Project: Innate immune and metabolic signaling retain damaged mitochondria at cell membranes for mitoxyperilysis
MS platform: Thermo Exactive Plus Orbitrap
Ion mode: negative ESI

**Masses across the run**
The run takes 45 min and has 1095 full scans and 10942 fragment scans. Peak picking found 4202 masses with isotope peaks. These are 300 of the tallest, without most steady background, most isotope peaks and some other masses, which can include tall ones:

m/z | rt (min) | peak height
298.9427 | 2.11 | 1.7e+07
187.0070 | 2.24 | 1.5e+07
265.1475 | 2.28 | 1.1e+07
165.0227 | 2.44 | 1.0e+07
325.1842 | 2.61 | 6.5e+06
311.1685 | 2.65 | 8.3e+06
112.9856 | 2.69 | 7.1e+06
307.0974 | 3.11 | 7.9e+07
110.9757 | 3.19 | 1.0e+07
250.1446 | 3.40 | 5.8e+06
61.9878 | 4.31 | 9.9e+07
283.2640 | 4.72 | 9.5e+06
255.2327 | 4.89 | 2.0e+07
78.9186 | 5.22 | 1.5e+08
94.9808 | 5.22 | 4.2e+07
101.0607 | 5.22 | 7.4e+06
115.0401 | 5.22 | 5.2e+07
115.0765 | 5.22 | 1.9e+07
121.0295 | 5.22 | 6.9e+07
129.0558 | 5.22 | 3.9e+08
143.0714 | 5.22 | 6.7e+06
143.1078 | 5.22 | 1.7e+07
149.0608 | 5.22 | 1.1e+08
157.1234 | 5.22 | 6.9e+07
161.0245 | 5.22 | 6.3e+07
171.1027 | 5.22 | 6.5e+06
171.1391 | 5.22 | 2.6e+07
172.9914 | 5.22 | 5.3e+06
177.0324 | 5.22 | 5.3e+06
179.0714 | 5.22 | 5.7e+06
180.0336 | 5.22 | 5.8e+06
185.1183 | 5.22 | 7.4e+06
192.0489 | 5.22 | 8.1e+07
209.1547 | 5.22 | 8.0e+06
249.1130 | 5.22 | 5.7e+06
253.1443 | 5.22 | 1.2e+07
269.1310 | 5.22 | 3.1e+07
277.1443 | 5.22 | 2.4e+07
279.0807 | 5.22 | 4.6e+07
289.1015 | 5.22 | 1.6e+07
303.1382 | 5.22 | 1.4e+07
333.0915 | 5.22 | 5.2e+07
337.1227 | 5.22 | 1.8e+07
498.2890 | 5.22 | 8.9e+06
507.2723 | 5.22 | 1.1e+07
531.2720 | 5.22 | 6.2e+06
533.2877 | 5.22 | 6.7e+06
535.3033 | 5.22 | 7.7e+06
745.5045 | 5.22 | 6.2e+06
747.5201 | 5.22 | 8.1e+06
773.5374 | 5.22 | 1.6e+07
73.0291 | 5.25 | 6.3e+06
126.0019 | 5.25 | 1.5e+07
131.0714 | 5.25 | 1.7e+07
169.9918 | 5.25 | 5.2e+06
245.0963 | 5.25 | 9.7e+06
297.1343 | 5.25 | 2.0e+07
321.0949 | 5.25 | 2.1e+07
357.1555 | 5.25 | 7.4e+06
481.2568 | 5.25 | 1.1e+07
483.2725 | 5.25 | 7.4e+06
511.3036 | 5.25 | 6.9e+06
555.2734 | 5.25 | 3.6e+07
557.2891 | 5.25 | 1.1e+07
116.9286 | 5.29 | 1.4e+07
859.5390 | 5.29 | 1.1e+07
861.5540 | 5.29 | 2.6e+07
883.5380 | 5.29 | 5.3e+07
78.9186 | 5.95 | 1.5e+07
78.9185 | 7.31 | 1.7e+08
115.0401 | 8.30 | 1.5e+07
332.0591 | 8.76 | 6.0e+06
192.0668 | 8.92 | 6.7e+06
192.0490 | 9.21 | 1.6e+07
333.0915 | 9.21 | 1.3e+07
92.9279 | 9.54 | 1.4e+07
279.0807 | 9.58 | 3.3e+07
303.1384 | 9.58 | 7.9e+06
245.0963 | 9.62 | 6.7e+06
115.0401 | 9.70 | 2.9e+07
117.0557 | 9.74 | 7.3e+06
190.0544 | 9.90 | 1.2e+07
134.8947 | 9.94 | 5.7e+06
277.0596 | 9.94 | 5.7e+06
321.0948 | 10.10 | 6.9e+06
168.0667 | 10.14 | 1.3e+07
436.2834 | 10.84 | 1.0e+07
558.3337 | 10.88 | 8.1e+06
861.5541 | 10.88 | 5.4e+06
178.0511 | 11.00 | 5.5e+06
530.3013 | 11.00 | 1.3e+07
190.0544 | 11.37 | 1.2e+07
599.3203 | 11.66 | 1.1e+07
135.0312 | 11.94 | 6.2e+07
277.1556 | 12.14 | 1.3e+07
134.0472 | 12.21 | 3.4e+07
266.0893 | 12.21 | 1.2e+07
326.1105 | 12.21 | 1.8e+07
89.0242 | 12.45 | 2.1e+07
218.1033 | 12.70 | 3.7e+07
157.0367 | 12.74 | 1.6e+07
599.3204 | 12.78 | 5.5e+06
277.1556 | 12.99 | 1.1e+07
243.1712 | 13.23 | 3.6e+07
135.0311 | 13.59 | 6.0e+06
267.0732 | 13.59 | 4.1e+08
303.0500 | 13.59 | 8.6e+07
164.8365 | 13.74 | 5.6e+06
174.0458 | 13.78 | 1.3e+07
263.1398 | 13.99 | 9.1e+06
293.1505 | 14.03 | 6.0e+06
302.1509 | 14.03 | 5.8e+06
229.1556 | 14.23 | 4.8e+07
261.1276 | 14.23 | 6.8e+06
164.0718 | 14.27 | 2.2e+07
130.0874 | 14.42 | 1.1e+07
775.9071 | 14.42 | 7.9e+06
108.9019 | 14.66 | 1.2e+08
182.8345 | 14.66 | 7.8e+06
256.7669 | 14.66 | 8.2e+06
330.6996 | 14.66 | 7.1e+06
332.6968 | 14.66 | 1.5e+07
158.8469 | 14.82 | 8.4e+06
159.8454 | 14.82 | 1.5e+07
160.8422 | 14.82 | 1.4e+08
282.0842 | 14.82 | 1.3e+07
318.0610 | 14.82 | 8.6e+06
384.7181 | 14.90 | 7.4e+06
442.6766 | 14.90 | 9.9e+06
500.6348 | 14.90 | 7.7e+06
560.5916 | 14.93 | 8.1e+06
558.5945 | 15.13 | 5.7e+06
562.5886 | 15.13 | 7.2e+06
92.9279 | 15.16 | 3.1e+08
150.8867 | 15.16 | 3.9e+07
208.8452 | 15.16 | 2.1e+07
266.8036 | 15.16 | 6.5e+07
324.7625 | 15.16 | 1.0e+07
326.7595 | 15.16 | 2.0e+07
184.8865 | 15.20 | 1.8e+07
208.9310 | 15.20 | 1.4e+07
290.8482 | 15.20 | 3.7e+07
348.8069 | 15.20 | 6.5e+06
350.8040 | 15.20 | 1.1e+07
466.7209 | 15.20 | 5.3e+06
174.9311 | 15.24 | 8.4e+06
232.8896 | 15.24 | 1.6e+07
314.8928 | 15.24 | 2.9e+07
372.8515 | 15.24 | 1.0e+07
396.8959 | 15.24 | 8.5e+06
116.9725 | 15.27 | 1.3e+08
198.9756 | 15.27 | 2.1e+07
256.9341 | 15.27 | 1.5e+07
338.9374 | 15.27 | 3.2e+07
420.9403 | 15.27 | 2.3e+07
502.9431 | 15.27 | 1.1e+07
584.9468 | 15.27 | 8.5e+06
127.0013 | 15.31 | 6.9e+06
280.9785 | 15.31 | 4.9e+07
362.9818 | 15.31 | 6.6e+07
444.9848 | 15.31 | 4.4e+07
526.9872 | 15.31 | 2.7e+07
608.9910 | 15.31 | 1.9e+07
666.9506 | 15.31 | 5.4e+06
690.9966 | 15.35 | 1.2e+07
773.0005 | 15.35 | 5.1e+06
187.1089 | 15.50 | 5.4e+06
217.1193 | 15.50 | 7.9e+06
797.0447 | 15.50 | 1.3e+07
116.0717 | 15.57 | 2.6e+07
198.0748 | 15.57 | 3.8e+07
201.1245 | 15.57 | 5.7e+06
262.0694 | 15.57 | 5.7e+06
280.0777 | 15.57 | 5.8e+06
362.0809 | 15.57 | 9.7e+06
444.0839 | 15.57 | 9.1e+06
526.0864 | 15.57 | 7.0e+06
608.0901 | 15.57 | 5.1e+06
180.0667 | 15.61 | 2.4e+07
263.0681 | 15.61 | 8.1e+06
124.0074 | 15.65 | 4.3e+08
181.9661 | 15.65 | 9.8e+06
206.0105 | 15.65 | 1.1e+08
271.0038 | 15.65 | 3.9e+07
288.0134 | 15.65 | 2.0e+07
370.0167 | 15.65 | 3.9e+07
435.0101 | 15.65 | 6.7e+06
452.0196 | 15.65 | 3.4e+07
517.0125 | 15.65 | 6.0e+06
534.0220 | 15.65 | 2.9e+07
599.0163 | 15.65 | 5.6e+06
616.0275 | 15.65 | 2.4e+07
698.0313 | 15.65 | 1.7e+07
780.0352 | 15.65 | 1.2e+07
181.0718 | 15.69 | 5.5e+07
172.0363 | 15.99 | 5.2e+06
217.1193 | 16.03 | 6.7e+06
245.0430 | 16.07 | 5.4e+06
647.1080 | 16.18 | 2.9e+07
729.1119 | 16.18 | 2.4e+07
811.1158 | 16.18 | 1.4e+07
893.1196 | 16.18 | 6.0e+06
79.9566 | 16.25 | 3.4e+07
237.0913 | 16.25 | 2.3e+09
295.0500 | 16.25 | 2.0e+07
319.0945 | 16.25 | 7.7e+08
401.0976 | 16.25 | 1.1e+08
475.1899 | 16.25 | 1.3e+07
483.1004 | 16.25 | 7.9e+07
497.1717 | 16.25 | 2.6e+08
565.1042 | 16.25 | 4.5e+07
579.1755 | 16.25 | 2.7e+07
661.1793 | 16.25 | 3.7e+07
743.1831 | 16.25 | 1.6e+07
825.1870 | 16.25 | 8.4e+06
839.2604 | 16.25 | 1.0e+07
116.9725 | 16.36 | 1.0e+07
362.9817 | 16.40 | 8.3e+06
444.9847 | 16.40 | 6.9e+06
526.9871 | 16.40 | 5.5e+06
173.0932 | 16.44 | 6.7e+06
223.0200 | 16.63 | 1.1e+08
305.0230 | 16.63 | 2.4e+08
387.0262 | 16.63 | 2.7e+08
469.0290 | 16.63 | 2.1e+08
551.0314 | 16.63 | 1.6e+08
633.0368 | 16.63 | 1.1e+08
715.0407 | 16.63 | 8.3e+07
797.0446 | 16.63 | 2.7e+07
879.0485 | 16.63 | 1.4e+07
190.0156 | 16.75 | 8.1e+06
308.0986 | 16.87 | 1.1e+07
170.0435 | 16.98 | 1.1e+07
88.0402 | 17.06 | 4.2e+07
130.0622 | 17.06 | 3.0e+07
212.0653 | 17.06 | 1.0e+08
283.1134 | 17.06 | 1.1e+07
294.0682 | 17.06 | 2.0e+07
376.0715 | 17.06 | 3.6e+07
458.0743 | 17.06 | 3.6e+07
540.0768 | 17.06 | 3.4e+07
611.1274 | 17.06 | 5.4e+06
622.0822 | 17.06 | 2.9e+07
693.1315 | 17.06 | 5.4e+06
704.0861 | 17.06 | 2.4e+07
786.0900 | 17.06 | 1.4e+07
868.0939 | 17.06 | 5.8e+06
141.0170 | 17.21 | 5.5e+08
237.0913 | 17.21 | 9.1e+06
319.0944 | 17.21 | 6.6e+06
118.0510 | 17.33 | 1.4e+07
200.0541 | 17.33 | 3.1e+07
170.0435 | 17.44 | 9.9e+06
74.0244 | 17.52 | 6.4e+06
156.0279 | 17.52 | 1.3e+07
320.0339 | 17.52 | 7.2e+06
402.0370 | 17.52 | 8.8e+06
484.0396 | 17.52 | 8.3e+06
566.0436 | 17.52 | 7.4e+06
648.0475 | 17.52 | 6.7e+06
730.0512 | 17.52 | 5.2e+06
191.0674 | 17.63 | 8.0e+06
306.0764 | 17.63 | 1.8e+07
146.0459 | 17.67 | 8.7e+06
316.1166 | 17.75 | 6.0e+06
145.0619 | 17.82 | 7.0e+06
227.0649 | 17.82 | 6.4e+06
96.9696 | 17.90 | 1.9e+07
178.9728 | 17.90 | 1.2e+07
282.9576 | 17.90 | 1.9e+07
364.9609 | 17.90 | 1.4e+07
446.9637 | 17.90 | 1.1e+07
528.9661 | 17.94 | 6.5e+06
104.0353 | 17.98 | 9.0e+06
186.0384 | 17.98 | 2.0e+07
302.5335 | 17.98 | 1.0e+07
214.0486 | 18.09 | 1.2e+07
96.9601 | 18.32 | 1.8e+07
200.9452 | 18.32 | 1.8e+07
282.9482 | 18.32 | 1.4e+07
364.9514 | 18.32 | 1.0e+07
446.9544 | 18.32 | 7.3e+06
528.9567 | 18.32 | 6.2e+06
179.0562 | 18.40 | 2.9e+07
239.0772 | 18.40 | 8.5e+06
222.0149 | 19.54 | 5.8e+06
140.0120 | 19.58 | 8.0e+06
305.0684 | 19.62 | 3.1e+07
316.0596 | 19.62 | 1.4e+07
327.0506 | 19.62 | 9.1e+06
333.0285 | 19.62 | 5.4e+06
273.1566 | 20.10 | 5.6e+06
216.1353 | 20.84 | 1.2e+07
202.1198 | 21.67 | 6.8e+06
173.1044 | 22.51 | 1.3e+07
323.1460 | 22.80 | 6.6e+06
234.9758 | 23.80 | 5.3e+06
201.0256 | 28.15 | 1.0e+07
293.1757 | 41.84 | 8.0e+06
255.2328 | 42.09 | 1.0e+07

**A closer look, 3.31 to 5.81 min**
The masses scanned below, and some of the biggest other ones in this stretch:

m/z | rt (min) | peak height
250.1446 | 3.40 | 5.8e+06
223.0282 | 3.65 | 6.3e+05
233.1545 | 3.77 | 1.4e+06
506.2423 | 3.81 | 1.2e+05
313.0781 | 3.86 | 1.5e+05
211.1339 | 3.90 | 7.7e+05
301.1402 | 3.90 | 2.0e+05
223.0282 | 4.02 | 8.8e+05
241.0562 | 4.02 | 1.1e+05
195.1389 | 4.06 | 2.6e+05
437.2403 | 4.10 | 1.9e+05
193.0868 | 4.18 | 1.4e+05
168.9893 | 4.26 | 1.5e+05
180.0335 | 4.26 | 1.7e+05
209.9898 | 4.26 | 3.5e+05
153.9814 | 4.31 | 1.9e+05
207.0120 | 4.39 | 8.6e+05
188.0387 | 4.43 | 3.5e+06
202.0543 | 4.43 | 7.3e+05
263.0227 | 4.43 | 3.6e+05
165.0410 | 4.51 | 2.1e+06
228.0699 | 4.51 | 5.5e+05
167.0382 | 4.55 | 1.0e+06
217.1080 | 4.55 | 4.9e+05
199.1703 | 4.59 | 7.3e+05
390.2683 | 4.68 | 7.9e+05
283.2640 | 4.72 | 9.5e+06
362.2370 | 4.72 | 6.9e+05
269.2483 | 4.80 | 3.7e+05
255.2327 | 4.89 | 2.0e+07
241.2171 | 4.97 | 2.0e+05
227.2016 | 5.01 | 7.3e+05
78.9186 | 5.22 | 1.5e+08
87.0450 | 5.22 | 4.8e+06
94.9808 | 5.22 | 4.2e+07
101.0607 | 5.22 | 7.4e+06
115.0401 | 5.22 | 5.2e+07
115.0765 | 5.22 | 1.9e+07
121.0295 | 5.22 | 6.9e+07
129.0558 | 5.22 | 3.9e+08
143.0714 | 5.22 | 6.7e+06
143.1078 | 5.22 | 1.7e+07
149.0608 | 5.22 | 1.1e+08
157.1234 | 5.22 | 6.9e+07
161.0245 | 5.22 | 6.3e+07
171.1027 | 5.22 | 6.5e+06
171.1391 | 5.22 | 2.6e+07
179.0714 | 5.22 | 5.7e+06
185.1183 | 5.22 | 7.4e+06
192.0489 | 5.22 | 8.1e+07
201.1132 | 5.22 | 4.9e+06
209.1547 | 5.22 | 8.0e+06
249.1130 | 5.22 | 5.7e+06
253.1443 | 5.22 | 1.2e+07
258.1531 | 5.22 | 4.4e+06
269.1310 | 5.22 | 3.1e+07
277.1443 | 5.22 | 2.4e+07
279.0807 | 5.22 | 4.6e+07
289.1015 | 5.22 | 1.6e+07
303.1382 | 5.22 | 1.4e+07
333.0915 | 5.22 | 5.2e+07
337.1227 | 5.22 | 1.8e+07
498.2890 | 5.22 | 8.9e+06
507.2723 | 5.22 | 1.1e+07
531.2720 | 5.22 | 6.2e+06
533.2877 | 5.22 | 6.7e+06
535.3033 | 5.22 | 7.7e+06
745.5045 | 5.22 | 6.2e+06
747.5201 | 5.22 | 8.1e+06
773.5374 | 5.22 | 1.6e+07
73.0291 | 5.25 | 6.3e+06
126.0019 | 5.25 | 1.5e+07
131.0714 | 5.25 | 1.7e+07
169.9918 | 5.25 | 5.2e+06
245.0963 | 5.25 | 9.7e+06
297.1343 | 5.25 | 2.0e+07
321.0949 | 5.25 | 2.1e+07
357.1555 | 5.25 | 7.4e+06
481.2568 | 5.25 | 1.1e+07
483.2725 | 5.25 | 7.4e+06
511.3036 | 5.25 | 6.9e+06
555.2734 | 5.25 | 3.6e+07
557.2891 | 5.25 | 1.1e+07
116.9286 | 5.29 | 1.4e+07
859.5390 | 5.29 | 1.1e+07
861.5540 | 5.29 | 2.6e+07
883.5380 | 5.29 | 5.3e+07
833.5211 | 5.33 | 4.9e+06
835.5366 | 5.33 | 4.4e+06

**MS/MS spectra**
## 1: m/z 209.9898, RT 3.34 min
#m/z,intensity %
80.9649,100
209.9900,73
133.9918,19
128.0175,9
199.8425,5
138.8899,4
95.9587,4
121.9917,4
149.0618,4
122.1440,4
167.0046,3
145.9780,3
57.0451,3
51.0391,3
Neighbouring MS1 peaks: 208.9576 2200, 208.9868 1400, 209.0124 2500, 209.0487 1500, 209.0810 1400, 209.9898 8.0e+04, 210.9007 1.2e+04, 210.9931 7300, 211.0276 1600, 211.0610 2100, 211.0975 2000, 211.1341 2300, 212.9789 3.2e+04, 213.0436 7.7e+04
C5H8NO4S2-; most likely C5H9NO4S2 as [M-H]-. No structure assigned. (p = 0.97).
Peak formulas, by exact mass:
- 209.9900 C5H8NO4S2- precursor
- 133.9918 C3H4NO3S-
- 128.0175 C5H6NOS-
- 80.9649 HO3S-

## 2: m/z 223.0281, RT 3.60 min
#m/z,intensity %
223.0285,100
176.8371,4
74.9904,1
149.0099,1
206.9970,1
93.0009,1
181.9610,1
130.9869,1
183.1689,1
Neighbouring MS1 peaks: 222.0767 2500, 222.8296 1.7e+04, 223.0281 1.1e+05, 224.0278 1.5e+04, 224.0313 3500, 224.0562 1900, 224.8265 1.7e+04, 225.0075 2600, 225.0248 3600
Best ion formula, uncertain: C7H11O6S-. A better scan would help confirm this.

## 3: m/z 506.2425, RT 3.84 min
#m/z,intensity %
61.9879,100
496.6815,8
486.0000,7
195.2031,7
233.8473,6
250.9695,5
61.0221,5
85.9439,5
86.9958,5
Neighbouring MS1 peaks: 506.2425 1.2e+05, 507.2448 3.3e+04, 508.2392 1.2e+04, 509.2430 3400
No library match. Candidate ion formulas, none certain: C23H42NO7P2-, score 0.11.

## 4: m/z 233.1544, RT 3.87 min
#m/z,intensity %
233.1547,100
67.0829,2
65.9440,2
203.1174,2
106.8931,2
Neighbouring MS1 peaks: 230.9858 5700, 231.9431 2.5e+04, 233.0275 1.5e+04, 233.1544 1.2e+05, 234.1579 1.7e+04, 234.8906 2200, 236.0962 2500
Best ion formula, uncertain: C15H21O2-.

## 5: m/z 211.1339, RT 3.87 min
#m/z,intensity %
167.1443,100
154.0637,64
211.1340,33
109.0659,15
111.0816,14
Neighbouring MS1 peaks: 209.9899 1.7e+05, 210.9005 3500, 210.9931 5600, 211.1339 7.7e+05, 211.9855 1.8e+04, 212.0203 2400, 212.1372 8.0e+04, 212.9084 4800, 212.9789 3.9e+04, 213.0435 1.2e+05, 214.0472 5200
C12H19O3-; most likely C12H20O3 as [M-H]-. No structure assigned. (p = 0.99).
Peak formulas, by exact mass:
- 211.1340 C12H19O3- precursor
- 167.1443 C11H19O-
- 154.0637 C8H10O3-•
- 111.0816 C7H11O-
- 109.0659 C7H9O-
Structure candidates for C12H20O3 [M-H]-, most likely first:
- 2-tert-butyl-5,5-dimethyl-4-oxohex-2-enoic acid, CC(C)(C)C(=O)C=C(C(=O)O)C(C)(C)C, p=6%
- 3,3-bis(2-methylpropyl)oxolane-2,5-dione, CC(C)CC1(CC(C)C)CC(=O)OC1=O, p=6%
- 3,5-ditert-butyl-5-hydroxyfuran-2-one, CC(C)(C)C1=CC(O)(C(C)(C)C)OC1=O, p=6%
- 3,4-ditert-butyloxolane-2,5-dione, CC(C)(C)C1C(=O)OC(=O)C1C(C)(C)C, p=3%
- none of these, p=79%

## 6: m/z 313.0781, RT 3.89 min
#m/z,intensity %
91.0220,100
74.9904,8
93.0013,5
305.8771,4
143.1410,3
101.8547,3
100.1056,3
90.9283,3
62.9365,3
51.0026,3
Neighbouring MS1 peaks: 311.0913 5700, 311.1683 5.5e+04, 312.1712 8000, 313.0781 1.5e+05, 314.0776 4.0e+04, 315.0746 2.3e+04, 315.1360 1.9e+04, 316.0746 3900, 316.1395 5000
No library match. Candidate ion formulas, none certain: C11H21O6S2-, score 0.70. The first would be C11H22O6S2 as [M-H]-. Under C11H21O6S2-: assigned product ions: 93.0013 C2H5O2S-, 91.0220 C3H7OS-, 74.9904 C2H3OS-.

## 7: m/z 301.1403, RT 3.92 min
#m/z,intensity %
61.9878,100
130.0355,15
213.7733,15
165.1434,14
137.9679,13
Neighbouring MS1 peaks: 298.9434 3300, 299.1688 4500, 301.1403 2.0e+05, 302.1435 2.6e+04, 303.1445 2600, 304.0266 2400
Best ion formula, uncertain: C13H21N2O6-. (p = 0.77)

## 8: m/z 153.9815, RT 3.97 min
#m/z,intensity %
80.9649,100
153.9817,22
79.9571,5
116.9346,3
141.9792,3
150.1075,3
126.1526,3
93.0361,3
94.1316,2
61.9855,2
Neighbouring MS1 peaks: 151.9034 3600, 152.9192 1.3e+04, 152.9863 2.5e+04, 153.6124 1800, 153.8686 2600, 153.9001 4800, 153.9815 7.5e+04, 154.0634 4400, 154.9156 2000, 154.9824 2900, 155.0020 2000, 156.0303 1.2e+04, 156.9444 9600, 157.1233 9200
C2H4NO5S-; most likely C2H5NO5S as [M-H]-. No structure assigned. (p = 0.86).
Peak formulas, by exact mass:
- 153.9817 C2H4NO5S- precursor
- 80.9649 HO3S-

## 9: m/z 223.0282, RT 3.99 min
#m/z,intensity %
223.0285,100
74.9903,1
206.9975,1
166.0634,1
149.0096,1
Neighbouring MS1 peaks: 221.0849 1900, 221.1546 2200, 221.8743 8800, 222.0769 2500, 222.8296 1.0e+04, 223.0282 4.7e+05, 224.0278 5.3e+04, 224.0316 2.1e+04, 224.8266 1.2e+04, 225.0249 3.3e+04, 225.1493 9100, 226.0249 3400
Best ion formula, uncertain: C7H11O6S-. A better scan would help confirm this. (p = 0.84).
Peak formulas, by exact mass:
- 223.0285 C7H11O6S- precursor
- 206.9975 C6H7O6S-
- 149.0096 C4H5O6-
- 74.9903 C2H3OS-

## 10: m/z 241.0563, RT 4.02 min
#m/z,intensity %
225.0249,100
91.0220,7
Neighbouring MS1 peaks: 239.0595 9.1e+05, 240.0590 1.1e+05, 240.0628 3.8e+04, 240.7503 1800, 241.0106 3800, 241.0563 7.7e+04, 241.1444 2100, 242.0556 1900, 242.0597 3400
Best ion formula, uncertain: C7H13O9-. (p = 0.51).
Peak formulas, by exact mass:
- 225.0249 C6H9O9-

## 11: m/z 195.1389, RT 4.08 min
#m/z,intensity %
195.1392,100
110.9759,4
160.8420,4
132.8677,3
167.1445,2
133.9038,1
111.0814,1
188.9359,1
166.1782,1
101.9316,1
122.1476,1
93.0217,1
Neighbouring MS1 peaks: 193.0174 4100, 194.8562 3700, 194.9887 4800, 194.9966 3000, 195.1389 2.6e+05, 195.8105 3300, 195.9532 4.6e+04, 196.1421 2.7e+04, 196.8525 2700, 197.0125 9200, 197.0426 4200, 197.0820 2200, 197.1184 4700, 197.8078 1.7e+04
C12H19O2-; most likely C12H20O2 as [M-H]-. No structure assigned.

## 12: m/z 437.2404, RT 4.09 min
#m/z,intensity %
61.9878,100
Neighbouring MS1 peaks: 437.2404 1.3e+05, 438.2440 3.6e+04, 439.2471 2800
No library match. Candidate ion formulas, none certain: C21H33N4O6-, score 0.34.

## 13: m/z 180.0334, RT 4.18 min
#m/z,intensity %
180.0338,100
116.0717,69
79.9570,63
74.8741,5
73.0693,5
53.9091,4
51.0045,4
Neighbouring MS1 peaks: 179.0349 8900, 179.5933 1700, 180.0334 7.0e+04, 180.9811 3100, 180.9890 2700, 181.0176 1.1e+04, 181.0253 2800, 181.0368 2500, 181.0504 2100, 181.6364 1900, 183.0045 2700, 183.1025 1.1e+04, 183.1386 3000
C5H10NO4S-; most likely C5H11NO4S as [M-H]-. No structure assigned. (p = 0.99). Class: Organic sulfonic acids and derivatives.
Peak formulas, by exact mass:
- 180.0338 C5H10NO4S- precursor
- 116.0717 C5H10NO2-
Structure candidates for C5H11NO4S [M-H]-, most likely first:
- Acamprosate, CC(=O)NCCCS(=O)(=O)O, p=49%
- 2-(propanoylamino)ethanesulfonic acid, CCC(=O)NCCS(=O)(=O)O, p=12%
- none of these, p=39%

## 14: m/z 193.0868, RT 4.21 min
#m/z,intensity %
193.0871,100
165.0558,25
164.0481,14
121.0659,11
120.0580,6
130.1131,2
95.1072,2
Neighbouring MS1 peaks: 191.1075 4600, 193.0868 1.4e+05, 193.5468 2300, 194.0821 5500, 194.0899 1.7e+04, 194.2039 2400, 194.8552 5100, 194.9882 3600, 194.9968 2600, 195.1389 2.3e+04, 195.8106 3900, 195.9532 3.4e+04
C11H13O3-; most likely C11H14O3 as [M-H]-. No structure assigned. (p = 0.98). Class: Benzene and substituted derivatives.
Peak formulas, by exact mass:
- 193.0871 C11H13O3- precursor
- 165.0558 C9H9O3-
- 164.0481 C9H8O3-•
- 121.0659 C8H9O-
- 120.0580 C8H8O-•

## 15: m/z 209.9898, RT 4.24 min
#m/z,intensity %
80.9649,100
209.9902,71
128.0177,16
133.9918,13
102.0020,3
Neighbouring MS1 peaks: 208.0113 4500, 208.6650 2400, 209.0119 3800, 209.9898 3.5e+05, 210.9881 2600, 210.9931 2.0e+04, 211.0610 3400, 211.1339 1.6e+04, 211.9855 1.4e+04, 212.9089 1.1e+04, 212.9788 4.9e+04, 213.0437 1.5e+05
C5H8NO4S2-; most likely C5H9NO4S2 as [M-H]-. No structure assigned. (p = 0.99).
Peak formulas, by exact mass:
- 209.9902 C5H8NO4S2- precursor
- 133.9918 C3H4NO3S-
- 128.0177 C5H6NOS-
- 80.9649 HO3S-

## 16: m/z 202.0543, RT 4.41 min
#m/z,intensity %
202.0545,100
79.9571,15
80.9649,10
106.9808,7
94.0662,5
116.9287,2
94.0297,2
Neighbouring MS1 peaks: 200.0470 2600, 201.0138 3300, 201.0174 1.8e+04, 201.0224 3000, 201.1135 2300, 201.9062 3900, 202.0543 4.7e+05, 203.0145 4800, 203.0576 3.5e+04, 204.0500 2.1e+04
Ion formula C8H12NO3S-; adduct and structure open. (p = 0.96).
Peak formulas, by exact mass:
- 202.0545 C8H12NO3S- precursor
- 106.9808 C2H3O3S-
- 94.0662 C6H8N-
- 94.0297 C5H4NO-
- 80.9649 HO3S-

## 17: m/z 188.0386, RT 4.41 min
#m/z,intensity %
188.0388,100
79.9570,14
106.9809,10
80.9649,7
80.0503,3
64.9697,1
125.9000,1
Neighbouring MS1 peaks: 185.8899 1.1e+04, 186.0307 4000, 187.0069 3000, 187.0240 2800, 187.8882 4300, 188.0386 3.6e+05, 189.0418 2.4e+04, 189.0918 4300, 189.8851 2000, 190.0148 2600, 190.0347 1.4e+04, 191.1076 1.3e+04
Ion formula C7H10NO3S-; adduct and structure open. (p = 1.00).
Peak formulas, by exact mass:
- 188.0388 C7H10NO3S- precursor
- 106.9809 C2H3O3S-
- 80.9649 HO3S-
- 80.0503 C5H6N-
- 64.9697 HO2S-

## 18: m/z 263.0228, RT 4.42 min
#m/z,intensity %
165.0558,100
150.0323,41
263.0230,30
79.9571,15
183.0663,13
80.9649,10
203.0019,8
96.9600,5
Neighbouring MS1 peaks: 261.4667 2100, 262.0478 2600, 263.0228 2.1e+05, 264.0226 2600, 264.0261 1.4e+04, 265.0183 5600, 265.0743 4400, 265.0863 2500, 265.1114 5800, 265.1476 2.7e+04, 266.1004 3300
C9H11O7S-; most likely C9H12O7S as [M-H]-. No structure assigned. (p = 0.99).
Peak formulas, by exact mass:
- 263.0230 C9H11O7S- precursor
- 203.0019 C7H7O5S-
- 183.0663 C9H11O4-
- 165.0558 C9H9O3-
- 150.0323 C8H6O3-•
- 96.9600 HO4S-
- 80.9649 HO3S-
Structure candidates for C9H12O7S [M-H]-, most likely first:
- COc1cc(C(O)CO)ccc1OS(=O)(=O)O, p=43%
- 3-methoxy-4-hydroxyphenylglycol sulfate, COc1cc(C(CO)OS(=O)(=O)O)ccc1O, p=17%
- none of these, p=40%

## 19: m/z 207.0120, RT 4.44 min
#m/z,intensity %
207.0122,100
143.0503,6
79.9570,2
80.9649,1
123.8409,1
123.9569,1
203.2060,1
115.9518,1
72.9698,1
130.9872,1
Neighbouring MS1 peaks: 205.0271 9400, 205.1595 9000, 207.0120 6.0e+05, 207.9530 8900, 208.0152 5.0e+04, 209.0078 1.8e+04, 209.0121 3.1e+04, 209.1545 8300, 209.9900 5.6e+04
[M-H]- of C10H8O3S; best candidate, uncertain: 2-Naphthalenesulfonic acid, O=S(=O)(O)c1ccc2ccccc2c1. (p = 0.53). Class: Naphthalenes. A better scan would help confirm this.
Peak formulas, by exact mass:
- 207.0122 C10H7O3S- precursor
- 143.0503 C10H7O-
- 80.9649 HO3S-
Structure candidates for C10H8O3S [M-H]-, most likely first:
- 2-Naphthalenesulfonic acid, O=S(=O)(O)c1ccc2ccccc2c1, p=53%
- 1-naphthalenesulfonate, O=S(=O)(O)c1cccc2ccccc12, p=35%
- none of these, p=12%

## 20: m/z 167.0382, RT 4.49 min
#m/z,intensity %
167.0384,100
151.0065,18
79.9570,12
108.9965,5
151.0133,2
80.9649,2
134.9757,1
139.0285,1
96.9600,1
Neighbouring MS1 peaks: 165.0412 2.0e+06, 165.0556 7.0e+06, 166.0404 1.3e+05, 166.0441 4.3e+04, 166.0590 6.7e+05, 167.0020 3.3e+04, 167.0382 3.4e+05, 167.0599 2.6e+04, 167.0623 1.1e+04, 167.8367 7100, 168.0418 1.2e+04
C5H11O4S-; most likely C5H12O4S as [M-H]-. No structure assigned. (p = 0.96).
Peak formulas, by exact mass:
- 167.0384 C5H11O4S- precursor
- 151.0065 C4H7O4S-
- 108.9965 C2H5O3S-
- 80.9649 HO3S-
Structure candidates for C5H12O4S [M-H]-, most likely first:
- 3-hydroxy-3-methylbutane-1-sulfonic acid, CC(C)(O)CCS(=O)(=O)O, p=12%
- 3-hydroxy-3-methylbutane-2-sulfonic acid, CC(C(C)(C)O)S(=O)(=O)O, p=11%
- 3-hydroxypentane-2-sulfonic acid, CCC(O)C(C)S(=O)(=O)O, p=4%
- none of these, p=73%

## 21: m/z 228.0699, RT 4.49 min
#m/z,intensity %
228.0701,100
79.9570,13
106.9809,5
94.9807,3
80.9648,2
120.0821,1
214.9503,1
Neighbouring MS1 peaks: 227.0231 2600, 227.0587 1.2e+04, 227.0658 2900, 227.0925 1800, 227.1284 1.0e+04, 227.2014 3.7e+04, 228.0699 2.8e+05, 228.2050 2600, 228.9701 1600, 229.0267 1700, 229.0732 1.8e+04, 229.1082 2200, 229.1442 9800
C10H14NO3S-; most likely C10H15NO3S as [M-H]-. No structure assigned. (p = 0.98).
Peak formulas, by exact mass:
- 228.0701 C10H14NO3S- precursor
- 120.0821 C8H10N-
- 106.9809 C2H3O3S-
- 94.9807 CH3O3S-
- 80.9648 HO3S-
Structure candidates for C10H15NO3S [M-H]-, most likely first:
- Cc1cccc(C)c1NCCS(=O)(=O)O (in silico), p=12%
- Cc1cccc(NCCS(=O)(=O)O)c1C (in silico), p=6%
- 2-(2-phenylethylamino)ethanesulfonic acid, O=S(=O)(O)CCNCCc1ccccc1, p=3%
- none of these, p=79%

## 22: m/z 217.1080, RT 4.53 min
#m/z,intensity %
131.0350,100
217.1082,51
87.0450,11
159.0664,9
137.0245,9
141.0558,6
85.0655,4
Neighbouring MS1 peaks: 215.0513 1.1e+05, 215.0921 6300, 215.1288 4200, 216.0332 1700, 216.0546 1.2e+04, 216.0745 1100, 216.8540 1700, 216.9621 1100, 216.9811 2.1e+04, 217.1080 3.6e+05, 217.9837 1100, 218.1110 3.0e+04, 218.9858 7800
C10H17O5-; most likely C10H18O5 as [M-H]-. No structure assigned. (p = 0.97).
Peak formulas, by exact mass:
- 217.1082 C10H17O5- precursor
- 159.0664 C7H11O4-
- 141.0558 C7H9O3-
- 137.0245 C7H5O3-
- 131.0350 C5H7O4-
- 87.0450 C4H7O2-

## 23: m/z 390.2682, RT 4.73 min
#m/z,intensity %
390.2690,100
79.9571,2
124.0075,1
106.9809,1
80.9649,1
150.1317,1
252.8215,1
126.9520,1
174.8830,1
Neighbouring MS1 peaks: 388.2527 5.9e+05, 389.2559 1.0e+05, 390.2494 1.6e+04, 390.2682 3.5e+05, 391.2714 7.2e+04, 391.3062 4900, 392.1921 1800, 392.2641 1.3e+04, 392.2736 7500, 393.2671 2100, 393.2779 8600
Tentatively Tau-C18:0, CCCCCCCCCCCCCCCCCC(=O)NCCS(=O)(=O)O or a related isomer (C20H41NO4S, [M-H]-). (p = 0.57). Class: Fatty Acyls.
Peak formulas, by exact mass:
- 390.2690 C20H40NO4S- precursor
- 124.0075 C2H6NO3S-
- 106.9809 C2H3O3S-
- 80.9649 HO3S-

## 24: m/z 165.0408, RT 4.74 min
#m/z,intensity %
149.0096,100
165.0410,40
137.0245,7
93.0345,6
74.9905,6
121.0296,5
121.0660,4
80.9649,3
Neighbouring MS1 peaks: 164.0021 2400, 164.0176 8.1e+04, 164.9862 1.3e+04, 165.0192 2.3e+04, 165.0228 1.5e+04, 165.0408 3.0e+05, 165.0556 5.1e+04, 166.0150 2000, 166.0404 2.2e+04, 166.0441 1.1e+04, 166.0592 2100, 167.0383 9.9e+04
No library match. Candidate ion formulas, none certain: C6H13OS2-, score 0.56. The first would be C6H14OS2 as [M-H]-. Under C6H13OS2-: assigned product ions: 149.0096 C5H9OS2-, 74.9905 C2H3OS-.

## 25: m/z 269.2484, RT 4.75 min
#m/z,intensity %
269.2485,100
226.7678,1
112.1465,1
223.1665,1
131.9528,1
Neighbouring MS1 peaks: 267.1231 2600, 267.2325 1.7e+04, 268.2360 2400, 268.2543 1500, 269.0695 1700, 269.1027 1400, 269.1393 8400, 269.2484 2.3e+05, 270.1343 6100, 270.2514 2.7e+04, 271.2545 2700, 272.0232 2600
Best ion formula, uncertain: C17H33O2-.

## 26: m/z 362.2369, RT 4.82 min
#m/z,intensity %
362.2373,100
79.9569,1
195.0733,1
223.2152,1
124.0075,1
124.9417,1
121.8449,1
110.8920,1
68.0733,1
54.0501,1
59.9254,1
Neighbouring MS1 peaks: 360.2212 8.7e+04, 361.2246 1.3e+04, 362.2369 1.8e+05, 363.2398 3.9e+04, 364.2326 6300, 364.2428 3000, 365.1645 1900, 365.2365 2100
Ion formula C18H36NO4S-; adduct and structure open. A better scan would help confirm this.

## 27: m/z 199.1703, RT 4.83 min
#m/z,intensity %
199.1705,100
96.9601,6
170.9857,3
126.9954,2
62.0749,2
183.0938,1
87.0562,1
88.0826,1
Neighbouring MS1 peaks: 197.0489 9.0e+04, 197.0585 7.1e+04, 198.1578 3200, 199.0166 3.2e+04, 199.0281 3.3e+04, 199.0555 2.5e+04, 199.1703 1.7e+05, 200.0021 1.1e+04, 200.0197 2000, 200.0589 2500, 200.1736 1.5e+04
Best ion formula, uncertain: C12H23O2-.

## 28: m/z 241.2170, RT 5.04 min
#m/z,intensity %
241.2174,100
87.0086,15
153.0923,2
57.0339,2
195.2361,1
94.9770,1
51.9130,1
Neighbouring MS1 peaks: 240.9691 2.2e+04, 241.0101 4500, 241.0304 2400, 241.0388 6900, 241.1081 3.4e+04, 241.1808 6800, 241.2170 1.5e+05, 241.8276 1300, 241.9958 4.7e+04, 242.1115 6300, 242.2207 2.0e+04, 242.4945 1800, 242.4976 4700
Best ion formula, uncertain: C15H29O2-. A better scan would help confirm this.

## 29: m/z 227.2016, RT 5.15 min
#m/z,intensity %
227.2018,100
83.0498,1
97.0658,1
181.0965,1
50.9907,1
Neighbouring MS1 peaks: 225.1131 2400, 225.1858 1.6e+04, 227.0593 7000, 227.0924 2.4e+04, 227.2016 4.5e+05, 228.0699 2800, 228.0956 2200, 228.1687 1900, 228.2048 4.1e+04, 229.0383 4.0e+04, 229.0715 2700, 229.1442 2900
C14H27O2-; most likely C14H28O2 as [M-H]-. No structure assigned. (p = 0.74).
Peak formulas, by exact mass:
- 227.2018 C14H27O2- precursor
- 97.0658 C6H9O-
- 83.0498 C5H7O-
Structure candidates for C14H28O2 [M-H]-, most likely first:
- Hexyl octanoate, CCCCCCCC(=O)OCCCCCC, p=26%
- 2,10-dimethyldodecanoic acid, CCC(C)CCCCCCCC(C)C(=O)O, p=4%
- 4,11-dimethyldodecanoic acid, CC(C)CCCCCCC(C)CCC(=O)O, p=3%
- none of these, p=67%

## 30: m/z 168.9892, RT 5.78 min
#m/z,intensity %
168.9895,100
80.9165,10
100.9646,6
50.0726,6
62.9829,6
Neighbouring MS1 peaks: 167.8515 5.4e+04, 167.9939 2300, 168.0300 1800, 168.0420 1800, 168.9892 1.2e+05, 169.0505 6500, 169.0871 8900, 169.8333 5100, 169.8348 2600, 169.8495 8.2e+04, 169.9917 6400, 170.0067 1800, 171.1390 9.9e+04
Reads as inorganic or metal-containing ion. (p = 0.65)

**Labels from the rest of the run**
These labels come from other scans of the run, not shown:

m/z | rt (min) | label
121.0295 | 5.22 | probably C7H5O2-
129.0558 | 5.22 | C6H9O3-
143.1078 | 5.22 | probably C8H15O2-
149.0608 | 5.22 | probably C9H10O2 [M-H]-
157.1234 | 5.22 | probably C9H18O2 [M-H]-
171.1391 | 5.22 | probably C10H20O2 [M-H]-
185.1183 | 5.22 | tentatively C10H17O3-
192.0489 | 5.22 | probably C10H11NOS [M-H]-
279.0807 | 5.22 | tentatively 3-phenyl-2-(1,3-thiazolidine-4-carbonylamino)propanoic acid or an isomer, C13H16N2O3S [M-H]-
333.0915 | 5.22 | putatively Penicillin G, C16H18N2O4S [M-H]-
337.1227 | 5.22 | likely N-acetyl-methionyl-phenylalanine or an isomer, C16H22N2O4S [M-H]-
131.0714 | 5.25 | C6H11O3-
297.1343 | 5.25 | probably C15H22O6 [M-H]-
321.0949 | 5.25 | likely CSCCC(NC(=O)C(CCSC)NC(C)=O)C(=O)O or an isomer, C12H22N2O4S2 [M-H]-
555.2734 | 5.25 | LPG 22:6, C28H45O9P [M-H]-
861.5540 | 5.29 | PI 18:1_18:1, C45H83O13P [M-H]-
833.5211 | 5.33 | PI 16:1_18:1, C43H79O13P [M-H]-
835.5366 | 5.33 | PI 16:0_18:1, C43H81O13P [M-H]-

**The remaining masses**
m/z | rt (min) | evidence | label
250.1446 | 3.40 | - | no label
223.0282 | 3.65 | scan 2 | tentatively C7H11O6S-
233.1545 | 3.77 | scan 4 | tentatively C15H21O2-
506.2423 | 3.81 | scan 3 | no label
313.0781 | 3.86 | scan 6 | no label
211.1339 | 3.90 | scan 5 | probably C12H20O3 [M-H]-
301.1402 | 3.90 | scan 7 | tentatively C13H21N2O6-
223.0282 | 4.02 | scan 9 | tentatively C7H11O6S-
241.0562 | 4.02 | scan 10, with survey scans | probably an isotope peak of 239.0595, and not the ion that its scan alone suggests
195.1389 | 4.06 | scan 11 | probably C12H20O2 [M-H]-
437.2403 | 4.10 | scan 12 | no label
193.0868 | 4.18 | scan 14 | probably C11H14O3 [M-H]-
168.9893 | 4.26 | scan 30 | probably an inorganic or metal-containing ion
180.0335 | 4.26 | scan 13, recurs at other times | probably C5H11NO4S [M-H]- (perhaps background, or a peak's tail)
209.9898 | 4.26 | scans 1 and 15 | probably C5H9NO4S2 [M-H]-
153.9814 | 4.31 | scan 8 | probably C2H5NO5S [M-H]-
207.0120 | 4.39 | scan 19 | tentatively 2-Naphthalenesulfonic acid, C10H8O3S [M-H]-, usually a lab contaminant
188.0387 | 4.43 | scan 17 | C7H10NO3S-
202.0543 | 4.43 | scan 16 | C8H12NO3S-
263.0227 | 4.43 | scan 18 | probably C9H12O7S [M-H]-
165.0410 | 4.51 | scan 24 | no label
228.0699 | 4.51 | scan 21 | probably C10H15NO3S [M-H]-
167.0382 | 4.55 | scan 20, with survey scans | probably an isotope peak of 165.0410, and not the ion that its scan alone suggests
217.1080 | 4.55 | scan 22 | probably C10H18O5 [M-H]-
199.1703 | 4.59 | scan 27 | tentatively C12H23O2-
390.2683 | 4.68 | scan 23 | tentatively Tau-C18:0 or an isomer, C20H41NO4S [M-H]-
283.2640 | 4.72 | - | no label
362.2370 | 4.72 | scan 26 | probably C18H36NO4S-
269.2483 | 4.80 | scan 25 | tentatively C17H33O2-
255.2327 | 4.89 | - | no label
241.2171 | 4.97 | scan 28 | tentatively C15H29O2-
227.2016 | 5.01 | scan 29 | probably C14H28O2 [M-H]-
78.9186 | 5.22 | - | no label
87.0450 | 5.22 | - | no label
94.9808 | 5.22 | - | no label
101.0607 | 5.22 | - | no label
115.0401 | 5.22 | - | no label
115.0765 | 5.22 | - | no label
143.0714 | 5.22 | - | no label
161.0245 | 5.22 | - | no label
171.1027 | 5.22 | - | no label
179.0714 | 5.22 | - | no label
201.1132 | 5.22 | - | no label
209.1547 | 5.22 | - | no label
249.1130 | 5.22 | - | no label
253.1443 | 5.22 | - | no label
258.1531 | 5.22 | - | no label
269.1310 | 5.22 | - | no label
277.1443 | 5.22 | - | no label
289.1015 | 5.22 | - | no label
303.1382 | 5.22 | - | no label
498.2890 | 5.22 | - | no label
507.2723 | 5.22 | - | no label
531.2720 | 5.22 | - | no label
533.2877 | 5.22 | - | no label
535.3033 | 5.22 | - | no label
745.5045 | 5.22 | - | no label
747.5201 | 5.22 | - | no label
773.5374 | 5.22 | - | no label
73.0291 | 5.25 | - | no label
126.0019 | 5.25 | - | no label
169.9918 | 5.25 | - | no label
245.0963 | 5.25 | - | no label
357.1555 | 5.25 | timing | probably [M+CH3COO]- of the molecule that gives 297.1343 (C15H22O6)
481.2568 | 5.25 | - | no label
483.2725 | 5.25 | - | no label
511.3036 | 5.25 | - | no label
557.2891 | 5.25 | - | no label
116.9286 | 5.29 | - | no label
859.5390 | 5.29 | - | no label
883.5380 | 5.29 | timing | probably [M+Na-2H]- of the molecule that gives 861.5540 (PI 18:1_18:1)

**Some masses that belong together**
- At 5.25 min, 2 masses probably come from one molecule, C15H22O6: 297.1343 [M-H]- and 357.1555 [M+CH3COO]-.
- At 5.29 min, 2 masses probably come from one molecule, PI 18:1_18:1 (C45H83O13P): 861.5540 [M-H]- and 883.5380 [M+Na-2H]-.